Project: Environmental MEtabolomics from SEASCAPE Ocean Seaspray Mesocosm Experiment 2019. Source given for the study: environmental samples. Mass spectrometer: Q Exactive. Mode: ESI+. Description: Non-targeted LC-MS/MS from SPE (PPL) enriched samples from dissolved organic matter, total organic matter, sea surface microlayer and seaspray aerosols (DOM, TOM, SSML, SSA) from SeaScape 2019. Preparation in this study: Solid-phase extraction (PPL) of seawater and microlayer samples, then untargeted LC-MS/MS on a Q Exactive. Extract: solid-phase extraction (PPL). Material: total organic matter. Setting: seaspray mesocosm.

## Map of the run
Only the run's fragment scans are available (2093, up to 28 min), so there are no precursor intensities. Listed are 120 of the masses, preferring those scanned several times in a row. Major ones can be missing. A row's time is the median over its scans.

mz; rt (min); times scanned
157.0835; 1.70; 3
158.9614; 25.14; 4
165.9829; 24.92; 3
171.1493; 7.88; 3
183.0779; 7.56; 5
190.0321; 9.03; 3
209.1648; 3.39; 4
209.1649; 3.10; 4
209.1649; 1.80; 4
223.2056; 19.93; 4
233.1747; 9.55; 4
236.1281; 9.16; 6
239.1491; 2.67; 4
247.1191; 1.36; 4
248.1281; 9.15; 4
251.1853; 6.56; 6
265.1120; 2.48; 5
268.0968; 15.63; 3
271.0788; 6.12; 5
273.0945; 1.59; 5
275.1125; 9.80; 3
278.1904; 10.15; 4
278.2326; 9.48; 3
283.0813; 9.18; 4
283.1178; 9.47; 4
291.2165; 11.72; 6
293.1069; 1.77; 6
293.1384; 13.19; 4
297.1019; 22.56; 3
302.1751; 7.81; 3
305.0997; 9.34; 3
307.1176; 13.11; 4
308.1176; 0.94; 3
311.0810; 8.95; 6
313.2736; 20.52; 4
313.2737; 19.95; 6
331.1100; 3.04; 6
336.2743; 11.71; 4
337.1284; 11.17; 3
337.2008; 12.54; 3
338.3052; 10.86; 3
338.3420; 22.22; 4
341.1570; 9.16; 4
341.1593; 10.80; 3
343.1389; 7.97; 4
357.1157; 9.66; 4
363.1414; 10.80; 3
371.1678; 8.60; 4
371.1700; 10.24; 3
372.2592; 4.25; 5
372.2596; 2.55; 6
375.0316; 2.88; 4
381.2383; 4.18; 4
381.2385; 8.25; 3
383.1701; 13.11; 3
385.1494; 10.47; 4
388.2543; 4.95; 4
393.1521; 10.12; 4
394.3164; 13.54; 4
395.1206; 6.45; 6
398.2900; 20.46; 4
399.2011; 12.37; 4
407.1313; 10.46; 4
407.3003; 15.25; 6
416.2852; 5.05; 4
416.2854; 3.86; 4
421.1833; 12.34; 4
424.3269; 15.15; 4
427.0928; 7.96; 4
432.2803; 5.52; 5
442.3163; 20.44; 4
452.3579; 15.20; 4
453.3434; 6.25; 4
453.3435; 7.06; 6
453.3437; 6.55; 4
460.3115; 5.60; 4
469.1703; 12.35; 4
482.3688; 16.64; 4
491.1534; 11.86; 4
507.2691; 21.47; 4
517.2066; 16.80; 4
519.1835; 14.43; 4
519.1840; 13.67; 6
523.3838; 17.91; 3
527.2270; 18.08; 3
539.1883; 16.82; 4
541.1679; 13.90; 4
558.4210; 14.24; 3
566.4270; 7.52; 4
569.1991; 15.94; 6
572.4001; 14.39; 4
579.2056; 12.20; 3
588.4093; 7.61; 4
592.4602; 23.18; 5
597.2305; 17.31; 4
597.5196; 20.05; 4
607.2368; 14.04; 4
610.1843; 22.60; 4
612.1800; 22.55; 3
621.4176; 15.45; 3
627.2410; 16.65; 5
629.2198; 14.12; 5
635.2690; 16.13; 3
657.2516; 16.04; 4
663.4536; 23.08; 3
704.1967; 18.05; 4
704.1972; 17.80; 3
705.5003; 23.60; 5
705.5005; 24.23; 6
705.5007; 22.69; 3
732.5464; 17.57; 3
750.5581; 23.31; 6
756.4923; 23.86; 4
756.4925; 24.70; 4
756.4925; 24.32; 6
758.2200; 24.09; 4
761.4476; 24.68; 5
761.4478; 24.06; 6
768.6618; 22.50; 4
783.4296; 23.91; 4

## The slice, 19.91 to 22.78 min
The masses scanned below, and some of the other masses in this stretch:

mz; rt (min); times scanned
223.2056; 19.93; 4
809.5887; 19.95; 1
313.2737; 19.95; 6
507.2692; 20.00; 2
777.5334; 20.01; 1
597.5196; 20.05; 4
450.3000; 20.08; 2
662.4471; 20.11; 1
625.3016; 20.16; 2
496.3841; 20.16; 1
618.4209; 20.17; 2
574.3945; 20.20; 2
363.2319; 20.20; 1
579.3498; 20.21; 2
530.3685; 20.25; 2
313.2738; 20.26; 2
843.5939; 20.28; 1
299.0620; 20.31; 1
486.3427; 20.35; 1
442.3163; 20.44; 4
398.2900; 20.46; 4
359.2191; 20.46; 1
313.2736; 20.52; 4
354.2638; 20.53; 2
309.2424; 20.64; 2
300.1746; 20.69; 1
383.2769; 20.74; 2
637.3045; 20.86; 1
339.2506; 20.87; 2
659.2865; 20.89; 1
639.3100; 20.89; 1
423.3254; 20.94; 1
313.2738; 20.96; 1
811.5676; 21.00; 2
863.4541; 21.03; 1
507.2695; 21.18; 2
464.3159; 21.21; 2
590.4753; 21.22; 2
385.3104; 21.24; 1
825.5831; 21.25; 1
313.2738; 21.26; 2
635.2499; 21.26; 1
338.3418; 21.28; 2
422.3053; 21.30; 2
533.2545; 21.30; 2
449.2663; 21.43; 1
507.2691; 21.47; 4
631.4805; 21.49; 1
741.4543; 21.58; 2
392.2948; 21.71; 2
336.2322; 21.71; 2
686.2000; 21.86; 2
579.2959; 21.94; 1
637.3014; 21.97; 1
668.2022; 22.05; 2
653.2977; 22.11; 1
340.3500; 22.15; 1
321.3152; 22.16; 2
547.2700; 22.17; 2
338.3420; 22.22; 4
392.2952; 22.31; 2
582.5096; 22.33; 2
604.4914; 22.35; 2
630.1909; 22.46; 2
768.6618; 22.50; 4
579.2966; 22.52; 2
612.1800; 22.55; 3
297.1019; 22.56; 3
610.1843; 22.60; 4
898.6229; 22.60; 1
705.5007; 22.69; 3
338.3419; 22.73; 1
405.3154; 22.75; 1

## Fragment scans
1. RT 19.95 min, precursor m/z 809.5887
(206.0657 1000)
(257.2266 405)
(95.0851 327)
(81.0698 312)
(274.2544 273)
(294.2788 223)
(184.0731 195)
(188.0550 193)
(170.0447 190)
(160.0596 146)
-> Small ions: 170.0447 C7H8NO4+, 95.0851 C7H11+, 81.0698 C6H9+.

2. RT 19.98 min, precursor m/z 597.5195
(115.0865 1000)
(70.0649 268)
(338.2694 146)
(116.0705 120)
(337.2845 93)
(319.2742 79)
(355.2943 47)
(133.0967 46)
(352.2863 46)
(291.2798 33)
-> C35H69N2O5+; most likely C35H68N2O5 as [M+H]+. No structure assigned. Class: Carboxylic acids and derivatives.
Structure candidates for C35H68N2O5 [M+H]+, most likely first: CCCCCCCCCCCCC(CC(=O)NC(CCCN)C(=O)O)OC(=O)CCCCCCCCCCCC(C)C (in silico): 0.10 | CC(C)CCCCCCCCCCCC(=O)OC(CCCCCCCCCC(C)C)CC(=O)NC(CCCN)C(=O)O (in silico): 0.05 | CCCCCCCCCCCCCCC(=O)OC(CCCCCCC)CCCCCCC(=O)NC(CCCN)C(=O)O: 0.03 | 5-amino-2-(9-undecanoyloxynonadecanoylamino)pentanoic acid, CCCCCCCCCCC(=O)OC(CCCCCCCCCC)CCCCCCCC(=O)NC(CCCN)C(=O)O: 0.03 | none of these: 0.79
Assigned peaks: m/z 70.0649 C4H8N+ | m/z 115.0865 C5H11N2O+ | m/z 116.0705 C5H10NO2+ | m/z 133.0967 C5H13N2O2+ | m/z 319.2742 C20H35N2O+ | m/z 337.2845 C20H37N2O2+ | m/z 338.2694 C20H36NO3+ | m/z 355.2943 C20H39N2O3+

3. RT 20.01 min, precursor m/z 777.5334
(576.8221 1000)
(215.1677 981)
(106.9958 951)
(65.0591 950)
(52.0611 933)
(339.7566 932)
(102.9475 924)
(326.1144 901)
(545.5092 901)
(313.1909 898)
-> Ion formula probably C39H78NaO13+. Another ion of the same compound would help confirm this.

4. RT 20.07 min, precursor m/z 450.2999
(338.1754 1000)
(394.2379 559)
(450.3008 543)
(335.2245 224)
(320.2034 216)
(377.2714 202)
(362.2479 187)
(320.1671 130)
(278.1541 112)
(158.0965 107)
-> C29H40NO3+; most likely C29H39NO3 as [M+H]+. No structure assigned.
Assigned peaks: m/z 158.0965 C11H12N+ | m/z 278.1541 C19H20NO+ | m/z 335.2245 C23H29NO+• | m/z 338.1754 C21H24NO3+ | m/z 362.2479 C25H32NO+ (loss of C4H8O2) | m/z 377.2714 C26H35NO+• | m/z 394.2379 C25H32NO3+ (loss of C4H8) | m/z 450.3008 C29H40NO3+ precursor

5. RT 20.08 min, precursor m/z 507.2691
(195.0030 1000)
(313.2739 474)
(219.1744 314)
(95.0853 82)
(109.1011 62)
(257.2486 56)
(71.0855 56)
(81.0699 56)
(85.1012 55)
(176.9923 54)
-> Likely the lipid LPG 16:0 (C22H45O9P, [M+Na]+).
Assigned peaks: m/z 71.0855 C5H11+ | m/z 81.0699 C6H9+ | m/z 85.1012 C6H13+ | m/z 95.0853 C7H11+ | m/z 109.1011 C8H13+ | m/z 176.9923 C3H7NaO5P+ | m/z 195.0030 C3H9NaO6P+ | m/z 219.1744 C15H23O+ | m/z 313.2739 C19H37O3+

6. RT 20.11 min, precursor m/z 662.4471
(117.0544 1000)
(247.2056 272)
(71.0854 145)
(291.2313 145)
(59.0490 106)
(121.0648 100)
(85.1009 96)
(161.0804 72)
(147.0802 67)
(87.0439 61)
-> Tentatively CCCCCCCCCc1ccc(OCCOCCOCCOCCOCCOCCOCCOCCOCC(=O)OC)cc1 or a related isomer (C34H60O11, [M+NH4]+).
Structure candidates for C34H60O11 [M+NH4]+, most likely first: CCCCCCCCCc1ccc(OCCOCCOCCOCCOCCOCCOCCOCCOCC(=O)OC)cc1: 0.40 | CCCCCCCCCc1ccc(OCCOCCOCCOCCOCCOCCOCCOCCOCCC(=O)O)cc1: 0.05 | CCC(C)(C)CC(C)(C)c1ccc(OCCOCCOCCOCCOCCOCCOCCOCCOCC(=O)OC)cc1 (in silico): 0.03 | none of these: 0.52
Assigned peaks: m/z 59.0490 C3H7O+ | m/z 71.0854 C5H11+ | m/z 85.1009 C6H13+ | m/z 87.0439 C4H7O2+ | m/z 117.0544 C5H9O3+ | m/z 121.0648 C8H9O+ | m/z 147.0802 C10H11O+ | m/z 161.0804 C7H13O4+ | m/z 247.2056 C17H27O+ | m/z 291.2313 C19H31O2+

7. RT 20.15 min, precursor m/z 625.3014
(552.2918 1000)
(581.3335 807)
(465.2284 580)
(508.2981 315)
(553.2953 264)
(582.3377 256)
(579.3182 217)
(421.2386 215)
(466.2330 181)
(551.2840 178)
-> Ion formula probably C36H41N4O6+. This scan alone may not settle the call.

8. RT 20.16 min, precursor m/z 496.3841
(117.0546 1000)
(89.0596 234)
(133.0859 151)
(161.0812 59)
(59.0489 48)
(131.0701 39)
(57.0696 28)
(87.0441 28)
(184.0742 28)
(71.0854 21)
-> Likely CCCCCCCCCCCCOCCOCCOCCOCCOCCOCC(=O)OC or a close isomer (C25H50O8, [M+NH4]+). Class: Carboxylic acids and derivatives.
Assigned peaks: m/z 59.0489 C3H7O+ | m/z 89.0596 C4H9O2+ | m/z 117.0546 C5H9O3+ | m/z 133.0859 C6H13O3+ | m/z 161.0812 C7H13O4+

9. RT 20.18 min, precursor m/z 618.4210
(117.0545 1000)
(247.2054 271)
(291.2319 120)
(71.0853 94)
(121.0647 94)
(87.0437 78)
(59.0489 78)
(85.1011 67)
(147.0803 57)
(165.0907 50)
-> Tentatively CCCCCCCCCc1ccc(OCCOCCOCCOCCOCCOCCOCCOCC(=O)OC)cc1 or a related isomer (C32H56O10, [M+NH4]+). Class: Phenol ethers.
Structure candidates for C32H56O10 [M+NH4]+, most likely first: CCCCCCCCCc1ccc(OCCOCCOCCOCCOCCOCCOCCOCC(=O)OC)cc1: 0.35 | CCCCCCCCCc1ccc(OCCOCCOCCOCCOCCOCCOCCOCCC(=O)O)cc1: 0.07 | none of these: 0.58
Assigned peaks: m/z 59.0489 C3H7O+ | m/z 71.0853 C5H11+ | m/z 85.1011 C6H13+ | m/z 87.0437 C4H7O2+ | m/z 117.0545 C5H9O3+ | m/z 121.0647 C8H9O+ | m/z 147.0803 C10H11O+ | m/z 165.0907 C10H13O2+ | m/z 247.2054 C17H27O+ | m/z 291.2319 C19H31O2+

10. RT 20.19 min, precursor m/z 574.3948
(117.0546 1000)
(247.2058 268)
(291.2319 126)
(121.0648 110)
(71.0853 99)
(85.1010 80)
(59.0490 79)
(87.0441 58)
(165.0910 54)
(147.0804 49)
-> Tentatively CCCCCCCCCc1ccc(OCCOCCOCCOCCOCCOCCOCC(=O)OC)cc1 or a related isomer (C30H52O9, [M+NH4]+). Class: Phenol ethers.
Structure candidates for C30H52O9 [M+NH4]+, most likely first: CCCCCCCCCc1ccc(OCCOCCOCCOCCOCCOCCOCC(=O)OC)cc1: 0.41 | CCCCCCCCCc1ccc(OCCOCCOCCOCCOCCOCCOCCC(=O)O)cc1: 0.19 | none of these: 0.40
Assigned peaks: m/z 59.0490 C3H7O+ | m/z 71.0853 C5H11+ | m/z 85.1010 C6H13+ | m/z 87.0441 C4H7O2+ | m/z 117.0546 C5H9O3+ | m/z 121.0648 C8H9O+ | m/z 147.0804 C10H11O+ | m/z 165.0910 C10H13O2+ | m/z 247.2058 C17H27O+ | m/z 291.2319 C19H31O2+

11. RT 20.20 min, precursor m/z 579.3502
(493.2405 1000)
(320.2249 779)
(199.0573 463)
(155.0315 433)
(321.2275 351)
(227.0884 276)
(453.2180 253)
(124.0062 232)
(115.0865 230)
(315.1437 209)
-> Comes out with scan 10, and together they fit one molecule, C30H52O9, as [M+NH4]+ there and [M+Na]+ here. Tentatively CCCCCCCCCc1ccc(OCCOCCOCCOCCOCCOCCOCC(=O)OC)cc1 or a related isomer (C30H52O9, [M+Na]+). Class: Phenol ethers. Another ion of the same compound would help confirm this.
Assigned peaks: m/z 155.0315 C5H8NaO4+ | m/z 199.0573 C7H12NaO5+ | m/z 227.0884 C9H16NaO5+ | m/z 315.1437 C15H23O7+ | m/z 493.2405 C24H38NaO9+ (loss of C6H14)

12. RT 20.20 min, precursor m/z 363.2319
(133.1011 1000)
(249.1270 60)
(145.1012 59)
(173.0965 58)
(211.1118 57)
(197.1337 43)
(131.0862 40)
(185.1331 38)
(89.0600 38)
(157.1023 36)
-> Ion formula probably C25H31O2+.
Structure candidates for C25H30O2 [M+H]+, most likely first: CC(C=O)=CC=CC(C)=CC=CC=C(C)C=CC=C(C)C=CC=C(C)C=O: 0.10 | none of these: 0.90
Assigned peaks: m/z 131.0862 C10H11+ | m/z 133.1011 C10H13+ | m/z 145.1012 C11H13+ | m/z 173.0965 C12H13O+ | m/z 211.1118 C15H15O+ | m/z 249.1270 C18H17O+

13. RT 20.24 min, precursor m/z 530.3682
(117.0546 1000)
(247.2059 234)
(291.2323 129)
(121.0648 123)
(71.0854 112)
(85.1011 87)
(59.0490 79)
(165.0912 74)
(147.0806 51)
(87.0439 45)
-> Tentatively CCCCCCCCCc1ccc(OCCOCCOCCOCCOCCOCC(=O)OC)cc1 or a related isomer (C28H48O8, [M+NH4]+).
Structure candidates for C28H48O8 [M+NH4]+, most likely first: CCCCCCCCCc1ccc(OCCOCCOCCOCCOCCOCC(=O)OC)cc1: 0.27 | CCCCCCC(C)(C)c1ccc(OCCOCCOCCOCCOCCOCC(=O)OC)cc1 (in silico): 0.09 | none of these: 0.64
Assigned peaks: m/z 59.0490 C3H7O+ | m/z 71.0854 C5H11+ | m/z 85.1011 C6H13+ | m/z 87.0439 C4H7O2+ | m/z 117.0546 C5H9O3+ | m/z 121.0648 C8H9O+ | m/z 147.0806 C10H11O+ | m/z 165.0912 C10H13O2+ | m/z 247.2059 C17H27O+ | m/z 291.2323 C19H31O2+

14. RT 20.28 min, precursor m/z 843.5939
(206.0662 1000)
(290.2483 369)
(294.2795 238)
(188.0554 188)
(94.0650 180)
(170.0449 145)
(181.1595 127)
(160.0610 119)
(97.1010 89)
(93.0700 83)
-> Small ions: 170.0449 C7H8NO4+, 97.1010 C7H13+, 94.0650 C6H8N+, 93.0700 C7H9+.

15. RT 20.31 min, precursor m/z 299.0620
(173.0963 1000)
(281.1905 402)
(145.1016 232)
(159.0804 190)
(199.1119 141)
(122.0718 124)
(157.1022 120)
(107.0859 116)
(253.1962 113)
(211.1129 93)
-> No annotation.

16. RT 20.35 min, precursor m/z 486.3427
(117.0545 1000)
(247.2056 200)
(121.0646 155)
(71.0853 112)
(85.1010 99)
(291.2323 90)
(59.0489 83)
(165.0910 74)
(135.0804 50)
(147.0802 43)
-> Tentatively CCCCCCCCCc1ccc(OCCOCCOCCOCCOCC(=O)OC)cc1 or a related isomer (C26H44O7, [M+NH4]+).
Structure candidates for C26H44O7 [M+NH4]+, most likely first: CCCCCCCCCc1ccc(OCCOCCOCCOCCOCC(=O)OC)cc1: 0.27 | none of these: 0.73
Assigned peaks: m/z 59.0489 C3H7O+ | m/z 71.0853 C5H11+ | m/z 85.1010 C6H13+ | m/z 117.0545 C5H9O3+ | m/z 121.0646 C8H9O+ | m/z 135.0804 C9H11O+ | m/z 147.0802 C10H11O+ | m/z 165.0910 C10H13O2+ | m/z 247.2056 C17H27O+ | m/z 291.2323 C19H31O2+

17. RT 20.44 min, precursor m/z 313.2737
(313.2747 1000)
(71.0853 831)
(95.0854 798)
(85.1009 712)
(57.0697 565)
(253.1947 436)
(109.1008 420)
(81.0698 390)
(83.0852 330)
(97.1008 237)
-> Likely the lipid MG 16:0 (C19H38O4, [M+H-H2O]+).
Assigned peaks: m/z 57.0697 C4H9+ | m/z 71.0853 C5H11+ | m/z 81.0698 C6H9+ | m/z 83.0852 C6H11+ | m/z 85.1009 C6H13+ | m/z 95.0854 C7H11+ | m/z 97.1008 C7H13+ | m/z 109.1008 C8H13+ | m/z 313.2747 C19H37O3+ precursor

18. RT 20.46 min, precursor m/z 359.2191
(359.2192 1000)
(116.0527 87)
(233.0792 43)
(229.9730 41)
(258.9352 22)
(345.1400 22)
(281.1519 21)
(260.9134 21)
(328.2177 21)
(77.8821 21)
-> Ion formula probably C20H32NaO4+.

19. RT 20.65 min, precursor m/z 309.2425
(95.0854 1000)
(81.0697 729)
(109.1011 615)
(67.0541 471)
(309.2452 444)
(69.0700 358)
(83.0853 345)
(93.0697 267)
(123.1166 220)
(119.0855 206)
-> Tentatively the lipid MG 16:2 (C19H34O4, [M+H-H2O]+).
Assigned peaks: m/z 67.0541 C5H7+ | m/z 69.0700 C5H9+ | m/z 81.0697 C6H9+ | m/z 83.0853 C6H11+ | m/z 93.0697 C7H9+ | m/z 95.0854 C7H11+ | m/z 109.1011 C8H13+ | m/z 119.0855 C9H11+ | m/z 123.1166 C9H15+ | m/z 309.2452 C19H33O3+ precursor

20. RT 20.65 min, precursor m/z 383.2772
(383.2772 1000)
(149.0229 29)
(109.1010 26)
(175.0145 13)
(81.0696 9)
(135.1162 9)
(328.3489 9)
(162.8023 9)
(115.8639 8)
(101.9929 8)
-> Small ions: 149.0229 C8H5O3+, 135.1162 C10H15+, 109.1010 C8H13+, 81.0696 C6H9+. Commonly read as 149.0229 (phthalate), though other structures fit.

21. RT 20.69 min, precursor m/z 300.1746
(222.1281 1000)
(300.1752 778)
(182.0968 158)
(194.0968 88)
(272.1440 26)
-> C22H22N+; most likely C22H21N as [M+H]+. No structure assigned.
Assigned peaks: m/z 182.0968 C13H12N+ | m/z 194.0968 C14H12N+ | m/z 222.1281 C16H16N+ (loss of C6H6) | m/z 300.1752 C22H22N+ precursor

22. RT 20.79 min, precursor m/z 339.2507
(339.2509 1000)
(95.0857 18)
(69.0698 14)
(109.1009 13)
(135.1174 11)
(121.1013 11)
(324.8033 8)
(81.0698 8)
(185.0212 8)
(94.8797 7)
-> Ion formula probably C18H36NaO4+.

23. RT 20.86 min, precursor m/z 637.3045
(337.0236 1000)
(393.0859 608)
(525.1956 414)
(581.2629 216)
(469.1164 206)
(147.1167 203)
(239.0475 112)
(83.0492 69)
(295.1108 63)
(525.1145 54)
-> C33H51O8P2+; most likely C33H50O8P2 as [M+H]+. No structure assigned. This scan alone may not settle the call.
Structure candidates for C33H50O8P2 [M+H]+, most likely first: CC(C)(C)c1ccc(OP2(=O)OCC3(CO2)COP(=O)(Oc2ccc(C(C)(C)C)cc2C(C)(C)C)OC3)c(C(C)(C)C)c1: 0.35 | none of these: 0.65
Assigned peaks: m/z 83.0492 C5H7O+ | m/z 147.1167 C11H15+ | m/z 239.0475 C11H12O4P+ | m/z 295.1108 C22H15O+ | m/z 337.0236 C11H15O8P2+ | m/z 393.0859 C15H23O8P2+ | m/z 469.1164 C21H27O8P2+

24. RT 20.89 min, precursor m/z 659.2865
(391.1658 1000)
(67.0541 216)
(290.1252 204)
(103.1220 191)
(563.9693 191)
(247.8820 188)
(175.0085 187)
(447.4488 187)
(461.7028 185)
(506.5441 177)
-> Elutes with scan 23, and together they fit one molecule, C33H50O8P2, as [M+H]+ there and [M+Na]+ here. The ion is then C33H50NaO8P2+.

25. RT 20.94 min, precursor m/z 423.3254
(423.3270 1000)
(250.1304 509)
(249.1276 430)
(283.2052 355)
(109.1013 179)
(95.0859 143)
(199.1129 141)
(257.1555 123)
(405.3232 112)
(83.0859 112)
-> Ion formula probably C29H43O2+.

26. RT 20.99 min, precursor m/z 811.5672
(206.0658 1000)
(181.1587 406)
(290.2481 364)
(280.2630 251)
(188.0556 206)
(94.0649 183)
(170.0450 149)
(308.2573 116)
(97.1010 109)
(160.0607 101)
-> Small ions: 170.0450 C7H8NO4+, 160.0607 C6H10NO4+, 97.1010 C7H13+, 94.0649 C6H8N+.

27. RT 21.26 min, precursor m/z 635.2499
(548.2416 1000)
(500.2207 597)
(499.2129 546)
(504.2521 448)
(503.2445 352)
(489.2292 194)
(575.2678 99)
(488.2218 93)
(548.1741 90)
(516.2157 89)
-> Ranked ion formulas (unconfirmed): C36H35N4O7+ 0.09.

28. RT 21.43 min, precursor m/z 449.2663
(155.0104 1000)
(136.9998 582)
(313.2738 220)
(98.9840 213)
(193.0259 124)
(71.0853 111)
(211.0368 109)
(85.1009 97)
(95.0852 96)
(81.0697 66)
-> Ranked ion formulas (unconfirmed): C22H42O7P+ 0.63. The first would be C22H41O7P as [M+H]+. If C22H42O7P+: assigned product ions: 313.2738 C19H37O3+, 211.0368 C6H12O6P+, 193.0259 C6H10O5P+, 155.0104 C3H8O5P+, 136.9998 C3H6O4P+, 98.9840 H4O4P+, 95.0852 C7H11+, 85.1009 C6H13+, 81.0697 C6H9+, 71.0853 C5H11+.

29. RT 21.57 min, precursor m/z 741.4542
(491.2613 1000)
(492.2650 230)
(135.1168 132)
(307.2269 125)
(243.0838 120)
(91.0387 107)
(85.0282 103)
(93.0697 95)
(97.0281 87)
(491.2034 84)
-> Ion formula probably C41H66NaO10+.
Assigned peaks: m/z 85.0282 C4H5O2+ | m/z 91.0387 C3H7O3+ | m/z 93.0697 C7H9+ | m/z 97.0281 C5H5O2+ | m/z 135.1168 C10H15+ | m/z 243.0838 C9H16NaO6+ | m/z 307.2269 C19H31O3+ | m/z 491.2613 C25H40NaO8+

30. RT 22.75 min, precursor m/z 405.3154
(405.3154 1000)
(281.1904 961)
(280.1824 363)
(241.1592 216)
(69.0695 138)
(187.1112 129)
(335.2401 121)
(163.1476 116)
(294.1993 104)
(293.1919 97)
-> Ion formula probably C29H41O+.
Assigned peaks: m/z 69.0695 C5H9+ | m/z 163.1476 C12H19+ | m/z 187.1112 C13H15O+ | m/z 241.1592 C17H21O+ | m/z 280.1824 C20H24O+• | m/z 281.1904 C20H25O+ | m/z 405.3154 C29H41O+ precursor

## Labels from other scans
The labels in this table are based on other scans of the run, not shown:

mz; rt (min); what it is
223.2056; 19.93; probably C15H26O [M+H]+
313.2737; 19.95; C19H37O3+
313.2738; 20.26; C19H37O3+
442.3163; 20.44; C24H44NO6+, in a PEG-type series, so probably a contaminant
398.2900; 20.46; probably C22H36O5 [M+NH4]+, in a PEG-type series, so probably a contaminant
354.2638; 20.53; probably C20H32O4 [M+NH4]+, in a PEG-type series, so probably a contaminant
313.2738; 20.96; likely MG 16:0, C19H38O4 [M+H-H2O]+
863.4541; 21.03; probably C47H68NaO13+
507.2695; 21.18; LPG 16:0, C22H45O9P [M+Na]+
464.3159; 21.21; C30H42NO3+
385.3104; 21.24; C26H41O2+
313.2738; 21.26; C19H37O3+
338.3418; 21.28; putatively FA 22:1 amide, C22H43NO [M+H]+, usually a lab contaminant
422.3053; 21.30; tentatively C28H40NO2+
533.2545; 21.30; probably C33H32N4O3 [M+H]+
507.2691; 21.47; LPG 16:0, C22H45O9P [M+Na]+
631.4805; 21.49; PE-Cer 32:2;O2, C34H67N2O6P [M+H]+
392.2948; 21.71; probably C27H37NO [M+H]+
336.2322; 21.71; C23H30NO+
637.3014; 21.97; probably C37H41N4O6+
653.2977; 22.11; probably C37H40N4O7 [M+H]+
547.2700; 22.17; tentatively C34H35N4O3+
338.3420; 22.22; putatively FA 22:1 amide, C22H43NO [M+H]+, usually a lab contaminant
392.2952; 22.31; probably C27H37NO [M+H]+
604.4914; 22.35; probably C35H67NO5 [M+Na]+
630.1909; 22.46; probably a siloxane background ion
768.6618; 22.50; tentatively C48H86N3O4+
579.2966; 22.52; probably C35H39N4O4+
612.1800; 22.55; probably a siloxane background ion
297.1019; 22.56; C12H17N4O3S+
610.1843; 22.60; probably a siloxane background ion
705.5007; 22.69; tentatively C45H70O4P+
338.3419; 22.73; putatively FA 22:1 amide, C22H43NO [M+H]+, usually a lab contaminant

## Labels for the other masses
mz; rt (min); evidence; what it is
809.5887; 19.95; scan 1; unknown
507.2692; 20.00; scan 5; likely LPG 16:0, C22H45O9P [M+Na]+
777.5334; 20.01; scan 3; tentatively C39H78NaO13+
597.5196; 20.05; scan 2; probably C35H68N2O5 [M+H]+
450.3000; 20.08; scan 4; probably C29H39NO3 [M+H]+
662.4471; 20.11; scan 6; tentatively CCCCCCCCCc1ccc(OCCOCCOCCOCCOCCOCCOCCOCCOCC(=O)OC)cc1 or an isomer, C34H60O11 [M+NH4]+, usually a lab contaminant
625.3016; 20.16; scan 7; tentatively C36H41N4O6+
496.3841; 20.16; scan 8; likely CCCCCCCCCCCCOCCOCCOCCOCCOCCOCC(=O)OC or an isomer, C25H50O8 [M+NH4]+, usually a lab contaminant
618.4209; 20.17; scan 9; tentatively CCCCCCCCCc1ccc(OCCOCCOCCOCCOCCOCCOCCOCC(=O)OC)cc1 or an isomer, C32H56O10 [M+NH4]+, usually a lab contaminant
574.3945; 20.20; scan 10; tentatively CCCCCCCCCc1ccc(OCCOCCOCCOCCOCCOCCOCC(=O)OC)cc1 or an isomer, C30H52O9 [M+NH4]+, usually a lab contaminant
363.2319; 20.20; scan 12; tentatively C25H31O2+
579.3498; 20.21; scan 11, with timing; probably [M+Na]+ of the molecule that gives 574.3945 (C30H52O9), usually a lab contaminant
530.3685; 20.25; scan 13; tentatively CCCCCCCCCc1ccc(OCCOCCOCCOCCOCCOCC(=O)OC)cc1 or an isomer, C28H48O8 [M+NH4]+, usually a lab contaminant
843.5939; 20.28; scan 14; unknown
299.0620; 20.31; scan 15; unknown
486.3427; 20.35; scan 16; tentatively CCCCCCCCCc1ccc(OCCOCCOCCOCCOCC(=O)OC)cc1 or an isomer, C26H44O7 [M+NH4]+, usually a lab contaminant
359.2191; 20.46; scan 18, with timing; probably [M+Na]+ of the molecule that gives 354.2638 (C20H32O4), in a PEG-type series, so probably a contaminant
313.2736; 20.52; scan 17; likely MG 16:0, C19H38O4 [M+H-H2O]+
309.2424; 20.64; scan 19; tentatively MG 16:2, C19H34O4 [M+H-H2O]+
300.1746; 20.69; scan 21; probably C22H21N [M+H]+
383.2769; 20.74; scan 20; unknown
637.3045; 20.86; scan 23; probably C33H50O8P2 [M+H]+
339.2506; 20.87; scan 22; tentatively C18H36NaO4+
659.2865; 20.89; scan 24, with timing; probably [M+Na]+ of the molecule that gives 637.3045 (C33H50O8P2)
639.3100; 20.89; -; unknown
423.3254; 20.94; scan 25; tentatively C29H43O2+
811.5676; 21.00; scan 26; unknown
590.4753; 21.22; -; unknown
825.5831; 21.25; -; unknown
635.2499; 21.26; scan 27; unknown
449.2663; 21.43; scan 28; unknown
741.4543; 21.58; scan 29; tentatively C41H66NaO10+
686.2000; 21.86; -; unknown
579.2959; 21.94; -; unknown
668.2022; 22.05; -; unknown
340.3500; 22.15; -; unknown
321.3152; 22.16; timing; probably [M+H-NH3]+ of the molecule that gives 338.3420 (putatively FA 22:1 amide), usually a lab contaminant
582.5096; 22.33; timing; probably [M+H]+ of the molecule that gives 604.4914 (C35H67NO5)
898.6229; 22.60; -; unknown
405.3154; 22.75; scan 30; tentatively C29H41O+

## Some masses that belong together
- At 20.20 min, 2 masses probably come from one molecule, tentatively CCCCCCCCCc1ccc(OCCOCCOCCOCCOCCOCCOCC(=O)OC)cc1 or an isomer (C30H52O9), usually a lab contaminant: 574.3945 [M+NH4]+ and 579.3498 [M+Na]+.
- At 20.53 min, 2 masses probably come from one molecule, C20H32O4, in a PEG-type series, so probably a contaminant: 354.2638 [M+NH4]+ and 359.2191 [M+Na]+.
- At 20.86 min, 2 masses probably come from one molecule, C33H50O8P2: 637.3045 [M+H]+ and 659.2865 [M+Na]+.
- At 22.22 min, 2 masses probably come from one molecule, putatively FA 22:1 amide (C22H43NO), usually a lab contaminant: 338.3420 [M+H]+ and 321.3152 [M+H-NH3]+.
- At 22.35 min, 2 masses probably come from one molecule, C35H67NO5: 604.4914 [M+Na]+ and 582.5096 [M+H]+.